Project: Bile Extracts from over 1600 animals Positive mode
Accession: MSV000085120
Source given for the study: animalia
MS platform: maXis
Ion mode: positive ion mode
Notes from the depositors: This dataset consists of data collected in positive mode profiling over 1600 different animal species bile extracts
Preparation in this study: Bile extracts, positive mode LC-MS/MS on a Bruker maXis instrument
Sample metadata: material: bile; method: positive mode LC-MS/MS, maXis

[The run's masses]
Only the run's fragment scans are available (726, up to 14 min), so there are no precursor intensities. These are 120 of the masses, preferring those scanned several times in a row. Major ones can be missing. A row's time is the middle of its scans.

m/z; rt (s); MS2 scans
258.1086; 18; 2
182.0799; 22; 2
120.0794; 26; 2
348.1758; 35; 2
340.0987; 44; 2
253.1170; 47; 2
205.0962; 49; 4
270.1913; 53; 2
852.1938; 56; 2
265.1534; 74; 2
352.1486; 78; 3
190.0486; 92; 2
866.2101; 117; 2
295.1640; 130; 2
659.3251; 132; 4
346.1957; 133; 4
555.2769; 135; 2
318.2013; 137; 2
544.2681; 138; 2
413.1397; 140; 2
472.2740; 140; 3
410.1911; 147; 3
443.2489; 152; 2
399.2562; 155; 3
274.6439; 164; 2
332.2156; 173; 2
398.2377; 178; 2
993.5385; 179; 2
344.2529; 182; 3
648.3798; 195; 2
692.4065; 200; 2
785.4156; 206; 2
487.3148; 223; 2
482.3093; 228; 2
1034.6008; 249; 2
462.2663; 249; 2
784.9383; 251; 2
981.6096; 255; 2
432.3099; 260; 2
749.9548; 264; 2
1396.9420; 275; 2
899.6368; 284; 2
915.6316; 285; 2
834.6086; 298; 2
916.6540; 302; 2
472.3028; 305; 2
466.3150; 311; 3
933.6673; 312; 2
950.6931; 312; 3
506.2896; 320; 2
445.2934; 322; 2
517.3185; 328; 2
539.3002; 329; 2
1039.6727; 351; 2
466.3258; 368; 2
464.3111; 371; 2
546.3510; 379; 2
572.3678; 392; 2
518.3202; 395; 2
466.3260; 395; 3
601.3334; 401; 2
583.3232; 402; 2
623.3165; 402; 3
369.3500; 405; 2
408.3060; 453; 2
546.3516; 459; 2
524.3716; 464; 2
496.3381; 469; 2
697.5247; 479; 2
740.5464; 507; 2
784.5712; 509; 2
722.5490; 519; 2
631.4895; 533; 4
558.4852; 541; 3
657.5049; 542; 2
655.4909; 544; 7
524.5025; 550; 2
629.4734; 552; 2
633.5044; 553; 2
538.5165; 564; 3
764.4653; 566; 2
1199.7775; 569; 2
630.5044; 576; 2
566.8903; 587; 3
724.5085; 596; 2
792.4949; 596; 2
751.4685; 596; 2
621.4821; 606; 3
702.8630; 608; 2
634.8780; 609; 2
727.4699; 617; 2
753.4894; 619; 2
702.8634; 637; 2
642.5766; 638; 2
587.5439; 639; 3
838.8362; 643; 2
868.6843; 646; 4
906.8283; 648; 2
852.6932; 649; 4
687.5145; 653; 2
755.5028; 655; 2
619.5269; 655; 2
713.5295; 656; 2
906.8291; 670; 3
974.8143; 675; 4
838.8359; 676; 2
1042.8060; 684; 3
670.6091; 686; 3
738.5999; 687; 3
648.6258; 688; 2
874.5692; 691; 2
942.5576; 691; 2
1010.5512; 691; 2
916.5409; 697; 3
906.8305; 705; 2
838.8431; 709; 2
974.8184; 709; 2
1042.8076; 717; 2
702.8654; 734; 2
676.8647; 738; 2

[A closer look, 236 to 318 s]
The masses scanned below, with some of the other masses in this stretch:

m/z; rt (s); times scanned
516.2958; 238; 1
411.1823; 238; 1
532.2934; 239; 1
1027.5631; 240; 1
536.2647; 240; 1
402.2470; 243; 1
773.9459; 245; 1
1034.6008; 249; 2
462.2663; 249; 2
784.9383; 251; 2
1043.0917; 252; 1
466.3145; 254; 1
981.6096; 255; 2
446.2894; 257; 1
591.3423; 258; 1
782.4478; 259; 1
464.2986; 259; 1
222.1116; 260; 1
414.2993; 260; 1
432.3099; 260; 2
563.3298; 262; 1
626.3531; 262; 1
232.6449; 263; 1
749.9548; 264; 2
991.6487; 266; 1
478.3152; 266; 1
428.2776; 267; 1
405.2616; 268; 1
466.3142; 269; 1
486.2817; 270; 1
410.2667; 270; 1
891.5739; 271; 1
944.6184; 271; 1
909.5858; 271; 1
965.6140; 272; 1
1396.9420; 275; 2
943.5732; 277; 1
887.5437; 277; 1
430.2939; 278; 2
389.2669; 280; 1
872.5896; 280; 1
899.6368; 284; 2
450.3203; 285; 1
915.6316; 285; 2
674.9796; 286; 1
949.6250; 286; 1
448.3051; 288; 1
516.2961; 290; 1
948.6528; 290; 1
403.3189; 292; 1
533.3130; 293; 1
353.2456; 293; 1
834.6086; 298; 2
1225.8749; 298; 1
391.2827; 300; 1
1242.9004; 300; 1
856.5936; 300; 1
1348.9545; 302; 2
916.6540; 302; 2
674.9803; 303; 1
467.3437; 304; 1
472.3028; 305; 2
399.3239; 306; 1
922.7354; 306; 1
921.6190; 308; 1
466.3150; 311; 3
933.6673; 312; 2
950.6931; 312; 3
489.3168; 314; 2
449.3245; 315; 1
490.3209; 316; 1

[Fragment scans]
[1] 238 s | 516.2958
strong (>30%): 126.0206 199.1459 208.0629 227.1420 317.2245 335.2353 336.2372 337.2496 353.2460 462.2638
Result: Likely Taurocholic acid, CC(CCC(=O)NCCS(=O)(=O)O)C1CCC2C3C(O)CC4CC(O)CCC4(C)C3CC(O)C12C or a close isomer (C26H45NO7S, [M+H]+). Class: Steroids and steroid derivatives.
Peak assignments:
126.0206: C2H8NO3S+
199.1459: C15H19+
208.0629: C7H14NO4S+
227.1420: C16H19O+
317.2245: C24H29+
335.2353: C24H31O+
337.2496: C24H33O+
353.2460: C24H33O2+
462.2638: C26H40NO4S+ (loss of 3 H2O)
Candidates for C26H45NO7S [M+H]+, with the chance of each:
Taurocholic acid, CC(CCC(=O)NCCS(=O)(=O)O)C1CCC2C3C(O)CC4CC(O)CCC4(C)C3CC(O)C12C: 6%
CC(CCC(=O)NCCS(=O)(=O)O)C1CCC2C3(O)CCC4CC(O)CCC4(C)C3CC(O)C12C: 6%
CC(CCC(=O)O)C1CCC2C3C(O)CC4CC(O)CC(S(=O)(=O)CCN)C4(C)C3CC(O)C12C: 6%
other: 82%

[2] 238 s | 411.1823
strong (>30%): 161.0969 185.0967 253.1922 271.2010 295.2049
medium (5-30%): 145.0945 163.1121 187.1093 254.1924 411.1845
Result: Tentative composition C21H31O6S+.

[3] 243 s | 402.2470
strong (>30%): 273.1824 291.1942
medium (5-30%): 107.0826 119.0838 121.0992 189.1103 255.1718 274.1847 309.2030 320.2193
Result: Ion C20H36NO7+, likely [M+H]+ of C20H35NO7; structure open. Class: Carboxylic acids and derivatives.
Peak assignments:
119.0838: C9H11+
189.1103: C9H17O4+
255.1718: C18H23O+
273.1824: C18H25O2+
291.1942: C18H27O3+
309.2030: C18H29O4+ (loss of C2H7NO3)
320.2193: C19H30NO3+
Candidates for C20H35NO7 [M+H]+, with the chance of each:
CCC(O)C=CC1OC(C(O)CCCCCCCC(=O)NCC(=O)O)CC1O (in silico): 8%
CCC(O)C=CC(O)C1CC(O)C(CCCCCCCC(=O)NCC(=O)O)O1 (in silico): 3%
other: 89%

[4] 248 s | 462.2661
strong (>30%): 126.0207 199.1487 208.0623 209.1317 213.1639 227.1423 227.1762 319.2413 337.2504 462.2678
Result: Tentative composition C26H40NO4S+.
Peak assignments:
126.0207: C2H8NO3S+
208.0623: C7H14NO4S+
209.1317: C16H17+
213.1639: C16H21+
227.1423: C16H19O+
337.2504: C24H33O+
462.2678: precursor

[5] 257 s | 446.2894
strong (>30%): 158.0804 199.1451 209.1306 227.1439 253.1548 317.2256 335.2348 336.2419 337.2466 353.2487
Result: Tentatively 7-oxo-glycodeoxycholate, CC(CCC(=O)NCC(=O)O)C1CCC2C3C(=O)CC4CC(O)CCC4(C)C3CC(O)C12C (C26H41NO6, [M+H-H2O]+).

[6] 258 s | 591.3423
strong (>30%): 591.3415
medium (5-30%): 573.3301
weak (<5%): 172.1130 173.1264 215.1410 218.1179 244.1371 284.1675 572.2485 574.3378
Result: Precursor loses H2O to 573.3301.

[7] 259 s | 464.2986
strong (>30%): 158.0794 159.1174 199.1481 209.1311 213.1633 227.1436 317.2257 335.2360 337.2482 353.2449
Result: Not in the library, but it fragments like glycocholic acid (CC(CCC(=O)NCC(=O)O)C1CCC2C3C(O)CC4CC(O)CCC4(C)C3CC(O)C12C) offset by -2.0157 = -H2. 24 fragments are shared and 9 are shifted. Formula C26H41NO6, [M+H]+. The link is tentative.
Peak assignments:
158.0794: C7H12NO3+
199.1481: C15H19+
209.1311: C16H17+
213.1633: C16H21+
227.1436: C16H19O+
317.2257: C24H29+
335.2360: C24H31O+
337.2482: C24H33O+
353.2449: C24H33O2+

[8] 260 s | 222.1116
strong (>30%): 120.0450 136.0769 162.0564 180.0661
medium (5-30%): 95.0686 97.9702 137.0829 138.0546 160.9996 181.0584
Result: Ion C12H16NO3+, likely [M+H]+ of C12H15NO3; structure open.

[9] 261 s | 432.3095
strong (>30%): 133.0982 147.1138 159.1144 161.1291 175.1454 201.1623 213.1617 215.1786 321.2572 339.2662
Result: Likely Glycoursodeoxycholic acid, CC(CCC(=O)NCC(=O)O)C1CCC2C3C(O)CC4CC(O)CCC4(C)C3CCC12C or a close isomer (C26H43NO5, [M+H-H2O]+).
Peak assignments:
201.1623: C15H21+
213.1617: C16H21+
215.1786: C16H23+
321.2572: C24H33+
339.2662: C24H35O+ (loss of C2H7NO3)
Candidates, with the chance of each:
Glycoursodeoxycholic acid, CC(CCC(=O)NCC(=O)O)C1CCC2C3C(O)CC4CC(O)CCC4(C)C3CCC12C as [M+H-H2O]+: 18%
CC(CCC(=O)NCC(=O)O)C1CCC2C3CC=C4CC(O)CCC4(C)C3CCC12C as [M+H]+: 6%
Glycohyodeoxycholic acid, CC(CCC(=O)NCC(=O)O)C1CCC2C3CC(O)C4CC(O)CCC4(C)C3CCC12C as [M+H-H2O]+: 4%
other: 72%

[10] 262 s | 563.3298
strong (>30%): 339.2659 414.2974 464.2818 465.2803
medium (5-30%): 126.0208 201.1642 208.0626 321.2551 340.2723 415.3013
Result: No annotation.

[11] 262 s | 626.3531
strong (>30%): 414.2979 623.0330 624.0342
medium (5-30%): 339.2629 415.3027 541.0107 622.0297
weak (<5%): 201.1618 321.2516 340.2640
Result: Ion C32H52NO11+, likely [M+H]+ of C32H51NO11; structure open. Much of the strong signal is not assigned to this ion.

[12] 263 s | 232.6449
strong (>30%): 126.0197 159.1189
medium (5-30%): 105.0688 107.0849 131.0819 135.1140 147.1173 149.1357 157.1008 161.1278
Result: No confident match or formula.

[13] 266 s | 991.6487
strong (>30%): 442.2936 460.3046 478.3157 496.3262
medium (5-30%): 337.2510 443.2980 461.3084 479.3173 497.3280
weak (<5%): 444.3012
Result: Composition C54H91N2O14+; not identified further. Class: Steroids and steroid derivatives.
Peak assignments:
337.2510: C24H33O+
442.2936: C27H40NO4+
460.3046: C27H42NO5+
478.3157: C27H44NO6+
496.3262: C27H46NO7+

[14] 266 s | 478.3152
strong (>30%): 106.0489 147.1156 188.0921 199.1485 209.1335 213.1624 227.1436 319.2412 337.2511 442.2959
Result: Composition C27H44NO6+; not identified further.
Peak assignments:
106.0489: C3H8NO3+
147.1156: C11H15+
188.0921: C8H14NO4+
199.1485: C15H19+
213.1624: C16H21+
227.1436: C16H19O+
319.2412: C24H31+
337.2511: C24H33O+
442.2959: C27H40NO4+ (loss of 2 H2O)

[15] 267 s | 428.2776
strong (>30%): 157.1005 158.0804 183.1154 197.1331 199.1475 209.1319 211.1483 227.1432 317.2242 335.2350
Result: Ion C26H38NO4+, likely [M+H-2H2O]+ of C26H41NO6; structure open.
Peak assignments:
157.1005: C12H13+
158.0804: C7H12NO3+
183.1154: C14H15+
199.1475: C15H19+
209.1319: C16H17+
211.1483: C16H19+
227.1432: C16H19O+
317.2242: C24H29+
335.2350: C24H31O+ (loss of C2H7NO3)

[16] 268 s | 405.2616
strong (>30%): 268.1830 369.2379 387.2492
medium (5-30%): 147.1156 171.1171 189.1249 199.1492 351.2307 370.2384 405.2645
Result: Composition C24H37O5+; not identified further.
Peak assignments:
147.1156: C11H15+
171.1171: C13H15+
189.1249: C13H17O+
351.2307: C24H31O2+ (loss of 3 H2O)
369.2379: C24H33O3+ (loss of 2 H2O)
387.2492: C24H35O4+ (loss of H2O)
405.2645: precursor

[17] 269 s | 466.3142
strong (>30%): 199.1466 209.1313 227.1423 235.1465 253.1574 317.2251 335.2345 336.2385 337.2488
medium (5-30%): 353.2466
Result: Ion C26H44NO6+, likely [M+H]+ of C26H43NO6; structure open.
Peak assignments:
199.1466: C15H19+
209.1313: C16H17+
227.1423: C16H19O+
235.1465: C18H19+
253.1574: C18H21O+
317.2251: C24H29+
335.2345: C24H31O+
337.2488: C24H33O+
353.2466: C24H33O2+
Candidates for C26H43NO6 [M+H]+, with the chance of each:
glycohyocholic acid, CC(CCC(=O)NCC(=O)O)C1CCC2C3C(O)C(O)C4CC(O)CCC4(C)C3CCC12C: 18%
glycocholic acid, CC(CCC(=O)NCC(=O)O)C1CCC2C3C(O)CC4CC(O)CCC4(C)C3CC(O)C12C: 5%
CC(CCC(=O)O)C1CCC2C3C(O)CC4CC(O)CC(C(=O)CN)C4(C)C3CC(O)C12C: 4%
other: 73%

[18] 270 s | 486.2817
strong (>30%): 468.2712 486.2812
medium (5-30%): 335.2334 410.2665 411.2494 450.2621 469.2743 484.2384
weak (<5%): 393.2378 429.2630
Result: Ion C26H41NNaO6+, likely [M+Na]+ of C26H41NO6; structure open.
Peak assignments:
411.2494: C24H36NaO4+ (loss of C2H5NO2)
429.2630: C26H37O5+
468.2712: C26H39NNaO5+ (loss of H2O)
486.2812: precursor
Candidates for C26H41NO6 [M+Na]+, with the chance of each:
7-oxo-glycodeoxycholate, CC(CCC(=O)NCC(=O)O)C1CCC2C3C(=O)CC4CC(O)CCC4(C)C3CC(O)C12C: 36%
other: 64%

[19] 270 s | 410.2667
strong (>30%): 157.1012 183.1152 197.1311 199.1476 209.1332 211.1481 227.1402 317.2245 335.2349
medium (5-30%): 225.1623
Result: Tentative composition C26H36NO3+. Possibly formed in the source.
Peak assignments:
157.1012: C12H13+
183.1152: C14H15+
197.1311: C15H17+
199.1476: C15H19+
211.1481: C16H19+
225.1623: C17H21+
227.1402: C16H19O+
317.2245: C24H29+ (loss of C2H7NO3)
335.2349: C24H31O+ (loss of C2H5NO2)

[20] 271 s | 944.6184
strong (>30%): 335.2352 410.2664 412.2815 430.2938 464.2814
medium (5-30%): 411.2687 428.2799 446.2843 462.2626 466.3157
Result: Appears at about the same time as scan 15, and together they fit one molecule, C26H41NO6, as [M+H-2H2O]+ there and [2M+NH4]+ here. So this ion is probably C52H86N3O12+.
Peak assignments:
335.2352: C24H31O+
410.2664: C26H36NO3+
430.2938: C26H40NO4+
464.2814: C22H42NO9+

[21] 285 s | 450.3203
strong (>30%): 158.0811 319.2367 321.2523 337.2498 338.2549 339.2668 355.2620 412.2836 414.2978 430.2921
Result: Likely Glycoursodeoxycholic acid, CC(CCC(=O)NCC(=O)O)C1CCC2C3C(O)CC4CC(O)CCC4(C)C3CCC12C (C26H43NO5, [M+H]+). A better scan would help confirm this.
Peak assignments:
158.0811: C7H12NO3+ from *C(C)CCC(=O)NCC(=O)O
337.2498: C24H33O+
339.2668: C24H35O+
355.2620: C24H35O2+
414.2978: C26H40NO3+ (loss of 2 H2O)
Candidates for C26H43NO5 [M+H]+, with the chance of each:
Glycoursodeoxycholic acid, CC(CCC(=O)NCC(=O)O)C1CCC2C3C(O)CC4CC(O)CCC4(C)C3CCC12C: 78%
glycodeoxycholic acid, CC(CCC(=O)NCC(=O)O)C1CCC2C3CCC4CC(O)CCC4(C)C3CC(O)C12C: 3%
other: 19%

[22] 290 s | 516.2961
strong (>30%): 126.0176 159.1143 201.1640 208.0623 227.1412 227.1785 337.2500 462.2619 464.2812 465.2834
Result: Likely Taurocholic acid, CC(CCC(=O)NCCS(=O)(=O)O)C1CCC2C3C(O)CC4CC(O)CCC4(C)C3CC(O)C12C or a close isomer (C26H45NO7S, [M+H]+).
Peak assignments:
126.0176: C5H4NO3+
201.1640: C15H21+
208.0623: C7H14NO4S+
227.1412: C16H19O+
227.1785: C17H23+
337.2500: C24H33O+
Candidates for C26H45NO7S [M+H]+, with the chance of each:
Taurocholic acid, CC(CCC(=O)NCCS(=O)(=O)O)C1CCC2C3C(O)CC4CC(O)CCC4(C)C3CC(O)C12C: 32%
CC(CCC(=O)NCCS(=O)(=O)O)C1CCC2C3(O)CCC4CC(O)CCC4(C)C3CC(O)C12C: 4%
CC(CCC(=O)NCCS(=O)(=O)O)C1CCC2C3C(O)CC4CC(O)CCC4(C)C3C(O)CC12C: 3%
CC(CCC(=O)NCCS(=O)(=O)O)C1CCC2C3CC(O)C4CC(O)CCC4(C)C3CC(O)C12C: 3%
other: 58%

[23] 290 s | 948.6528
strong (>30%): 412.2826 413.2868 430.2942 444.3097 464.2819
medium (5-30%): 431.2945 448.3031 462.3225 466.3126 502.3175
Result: Composition C52H90N3O12+; not identified further. This ion alone may not settle the call.
Peak assignments:
412.2826: C26H38NO3+
430.2942: C26H40NO4+
444.3097: C27H42NO4+
448.3031: C26H42NO5+
464.2819: C22H42NO9+

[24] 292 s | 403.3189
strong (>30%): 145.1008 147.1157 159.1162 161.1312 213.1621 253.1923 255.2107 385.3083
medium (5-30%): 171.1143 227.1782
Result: C26H46O5, [M+H-2H2O]+, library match (level 2). SMILES CC(CCC(O)CCO)C1CCC2C3C(O)CC4CC(O)CCC4(C)C3CC(O)C12C.
Peak assignments:
145.1008: C11H13+
147.1157: C11H15+
159.1162: C12H15+
161.1312: C12H17+
213.1621: C16H21+
227.1782: C17H23+
255.2107: C19H27+
385.3083: C26H41O2+ (loss of H2O)

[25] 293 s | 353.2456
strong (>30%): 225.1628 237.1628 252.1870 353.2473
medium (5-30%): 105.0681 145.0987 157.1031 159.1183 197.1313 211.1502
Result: Composition C24H33O2+; not identified further.
Peak assignments:
105.0681: C8H9+
197.1313: C15H17+
225.1628: C17H21+
237.1628: C18H21+
353.2473: precursor

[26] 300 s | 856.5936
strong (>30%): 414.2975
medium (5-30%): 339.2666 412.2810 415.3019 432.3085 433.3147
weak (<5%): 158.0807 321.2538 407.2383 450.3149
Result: Composition C50H82NO10+; not identified further. A better scan would help confirm this.
Peak assignments:
339.2666: C24H35O+
412.2810: C26H38NO3+
414.2975: C26H40NO3+
432.3085: C26H42NO4+

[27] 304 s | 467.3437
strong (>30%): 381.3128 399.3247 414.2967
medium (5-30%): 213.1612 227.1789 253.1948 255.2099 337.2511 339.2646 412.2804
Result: Unassigned.

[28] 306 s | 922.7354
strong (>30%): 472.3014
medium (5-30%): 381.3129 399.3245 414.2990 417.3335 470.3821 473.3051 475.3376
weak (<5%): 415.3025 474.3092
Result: [2M+NH4]+ of C27H48O5; a weak lead is 5beta-Bufol, CC(CCCC(C)(O)CO)C1CCC2C3C(O)CC4CC(O)CCC4(C)C3CC(O)C12C or something close to it. This ion alone may not settle the call.
Peak assignments:
381.3129: C27H41O+
399.3245: C27H43O2+
414.2990: C26H40NO3+
417.3335: C27H45O3+
470.3821: C27H52NO5+
472.3014: C28H42NO5+
475.3376: C29H47O5+

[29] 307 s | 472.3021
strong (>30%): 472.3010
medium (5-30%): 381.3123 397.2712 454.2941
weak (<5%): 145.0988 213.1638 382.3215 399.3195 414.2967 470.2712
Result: Tentative composition C26H43NNaO5+.
Peak assignments:
213.1638: C16H21+
381.3123: C25H42NaO+ (loss of CHNO4)
472.3010: precursor
Candidates for C26H43NO5 [M+Na]+, with the chance of each:
glycodeoxycholic acid, CC(CCC(=O)NCC(=O)O)C1CCC2C3CCC4CC(O)CCC4(C)C3CC(O)C12C: 11%
other: 89%

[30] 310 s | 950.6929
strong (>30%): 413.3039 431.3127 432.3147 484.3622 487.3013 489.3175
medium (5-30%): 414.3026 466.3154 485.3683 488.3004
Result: Tentative composition C54H96NO12+. This ion alone may not settle the call.
Peak assignments:
413.3039: C27H41O3+
431.3127: C27H43O4+
466.3154: C26H44NO6+
484.3622: C27H50NO6+
487.3013: C29H43O6+
489.3175: C29H45O6+

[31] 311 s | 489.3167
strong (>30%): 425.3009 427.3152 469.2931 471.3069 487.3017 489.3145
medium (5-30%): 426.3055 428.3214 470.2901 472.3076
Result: Ion C27H46NaO6+, likely [M+Na]+ of C27H46O6; structure open. Class: Steroids and steroid derivatives.
Peak assignments:
425.3009: C26H42NaO3+ (loss of CH2O2 + H2O)
427.3152: C26H44NaO3+ (loss of CH2O3)
471.3069: C27H44NaO5+ (loss of H2O)
489.3145: precursor

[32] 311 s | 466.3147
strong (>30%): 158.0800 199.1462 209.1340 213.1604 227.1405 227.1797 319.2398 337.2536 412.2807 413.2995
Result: Likely glycocholic acid, CC(CCC(=O)NCC(=O)O)C1CCC2C3C(O)CC4CC(O)CCC4(C)C3CC(O)C12C (C26H43NO6, [M+H]+). Class: Steroids and steroid derivatives.
Peak assignments:
158.0800: C7H12NO3+ from *C(C)CCC(=O)NCC(=O)O
199.1462: C15H19+
227.1405: C16H19O+
227.1797: C17H23+
319.2398: C24H31+
412.2807: C26H38NO3+ (loss of 3 H2O)
Candidates for C26H43NO6 [M+H]+, with the chance of each:
glycocholic acid, CC(CCC(=O)NCC(=O)O)C1CCC2C3C(O)CC4CC(O)CCC4(C)C3CC(O)C12C: 85%
other: 15%

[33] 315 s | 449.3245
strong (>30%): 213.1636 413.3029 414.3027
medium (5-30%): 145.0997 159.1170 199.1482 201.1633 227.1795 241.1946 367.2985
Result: Likely CC(CCCC(CO)C(=O)O)C1CCC2C3C(O)CC4CC(O)CCC4(C)C3CC(O)C12C or a close isomer (C27H46O6, [M+H-H2O]+). Class: Steroids and steroid derivatives.
Peak assignments:
145.0997: C11H13+
159.1170: C12H15+
199.1482: C15H19+
201.1633: C15H21+
213.1636: C16H21+
227.1795: C17H23+
241.1946: C18H25+
367.2985: C26H39O+
413.3029: C27H41O3+ (loss of 2 H2O)

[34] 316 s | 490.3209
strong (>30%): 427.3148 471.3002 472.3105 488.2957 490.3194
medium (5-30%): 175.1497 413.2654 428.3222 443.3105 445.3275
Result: Precursor loses H2O to 472.3105.

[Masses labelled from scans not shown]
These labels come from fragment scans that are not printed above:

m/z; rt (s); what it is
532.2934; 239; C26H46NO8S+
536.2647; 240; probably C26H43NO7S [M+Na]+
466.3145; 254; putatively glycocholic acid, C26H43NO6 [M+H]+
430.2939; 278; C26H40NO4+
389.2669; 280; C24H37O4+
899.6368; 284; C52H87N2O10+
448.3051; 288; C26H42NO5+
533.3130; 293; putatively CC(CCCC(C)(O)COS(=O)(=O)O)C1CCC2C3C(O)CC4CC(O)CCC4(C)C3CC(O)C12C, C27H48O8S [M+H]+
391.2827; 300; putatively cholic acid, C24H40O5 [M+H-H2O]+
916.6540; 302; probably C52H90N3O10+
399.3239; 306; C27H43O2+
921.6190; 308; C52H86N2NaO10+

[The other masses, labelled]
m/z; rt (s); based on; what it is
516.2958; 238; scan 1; likely Taurocholic acid or an isomer, C26H45NO7S [M+H]+
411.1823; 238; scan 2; tentatively C21H31O6S+
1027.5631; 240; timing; probably [2M+H]+ of the molecule that gives 536.2647 (C26H43NO7S)
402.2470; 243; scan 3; probably C20H35NO7 [M+H]+
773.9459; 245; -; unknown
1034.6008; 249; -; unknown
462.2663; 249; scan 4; tentatively C26H40NO4S+
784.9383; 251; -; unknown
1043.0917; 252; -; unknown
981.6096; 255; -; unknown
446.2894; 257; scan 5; tentatively 7-oxo-glycodeoxycholate, C26H41NO6 [M+H-H2O]+
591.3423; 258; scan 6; unknown
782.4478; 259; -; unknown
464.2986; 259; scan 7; probably C26H41NO6 [M+H]+
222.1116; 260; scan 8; probably C12H15NO3 [M+H]+
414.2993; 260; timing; probably [M+H-2H2O]+ of the molecule that gives 432.3099 (likely Glycoursodeoxycholic acid or an isomer)
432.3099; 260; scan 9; likely Glycoursodeoxycholic acid or an isomer, C26H43NO5 [M+H-H2O]+
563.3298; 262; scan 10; unknown
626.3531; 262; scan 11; probably C32H51NO11 [M+H]+ (the spectrum may be mixed)
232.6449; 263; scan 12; unknown
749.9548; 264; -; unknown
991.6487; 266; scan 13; C54H91N2O14+
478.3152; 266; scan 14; C27H44NO6+
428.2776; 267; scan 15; probably C26H41NO6 [M+H-2H2O]+
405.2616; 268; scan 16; C24H37O5+
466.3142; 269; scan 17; probably C26H43NO6 [M+H]+
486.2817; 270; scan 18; probably C26H41NO6 [M+Na]+
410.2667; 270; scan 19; tentatively C26H36NO3+
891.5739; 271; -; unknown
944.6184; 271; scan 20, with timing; probably [2M+NH4]+ of the molecule that gives 428.2776 (C26H41NO6)
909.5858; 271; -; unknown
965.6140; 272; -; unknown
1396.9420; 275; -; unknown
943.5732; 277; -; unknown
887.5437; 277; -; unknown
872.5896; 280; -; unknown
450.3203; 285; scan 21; likely Glycoursodeoxycholic acid, C26H43NO5 [M+H]+
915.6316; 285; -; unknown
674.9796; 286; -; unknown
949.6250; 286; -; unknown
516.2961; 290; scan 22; likely Taurocholic acid or an isomer, C26H45NO7S [M+H]+
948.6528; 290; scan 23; probably C52H90N3O12+
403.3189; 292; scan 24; putatively CC(CCC(O)CCO)C1CCC2C3C(O)CC4CC(O)CCC4(C)C3CC(O)C12C, C26H46O5 [M+H-2H2O]+
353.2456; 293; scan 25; C24H33O2+
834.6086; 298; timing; probably [2M+NH4]+ of the molecule that gives 391.2827 (putatively cholic acid)
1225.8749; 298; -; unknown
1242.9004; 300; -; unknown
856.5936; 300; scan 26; probably C50H82NO10+
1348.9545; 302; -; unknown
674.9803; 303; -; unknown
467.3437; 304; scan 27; unknown
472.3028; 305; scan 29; tentatively C26H43NNaO5+
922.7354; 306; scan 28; tentatively 5beta-Bufol or an isomer, C27H48O5 [2M+NH4]+
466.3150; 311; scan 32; likely glycocholic acid, C26H43NO6 [M+H]+
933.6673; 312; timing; probably [2M+H]+ of the molecule that gives 449.3245 (C27H46O6)
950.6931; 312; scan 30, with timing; probably [2M+NH4]+ of the molecule that gives 449.3245 (C27H46O6)
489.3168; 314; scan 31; probably C27H46O6 [M+Na]+
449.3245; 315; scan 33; likely CC(CCCC(CO)C(=O)O)C1CCC2C3C(O)CC4CC(O)CCC4(C)C3CC(O)C12C or an isomer, C27H46O6 [M+H-H2O]+
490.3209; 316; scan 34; unknown

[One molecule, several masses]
- At 240 s, 2 masses probably come from one molecule, C26H43NO7S: 536.2647 [M+Na]+ and 1027.5631 [2M+H]+.
- At 260 s, 2 masses probably come from one molecule, likely Glycoursodeoxycholic acid or an isomer (C26H43NO5): 432.3099 [M+H-H2O]+ and 414.2993 [M+H-2H2O]+.
- At 267 s, 2 masses probably come from one molecule, C26H41NO6: 428.2776 [M+H-2H2O]+ and 944.6184 [2M+NH4]+.
- At 300 s, 2 masses probably come from one molecule, putatively cholic acid (C24H40O5): 391.2827 [M+H-H2O]+ and 834.6086 [2M+NH4]+.
- At 315 s, 3 masses probably come from one molecule, likely CC(CCCC(CO)C(=O)O)C1CCC2C3C(O)CC4CC(O)CCC4(C)C3CC(O)C12C or an isomer (C27H46O6): 449.3245 [M+H-H2O]+, 933.6673 [2M+H]+ and 950.6931 [2M+NH4]+.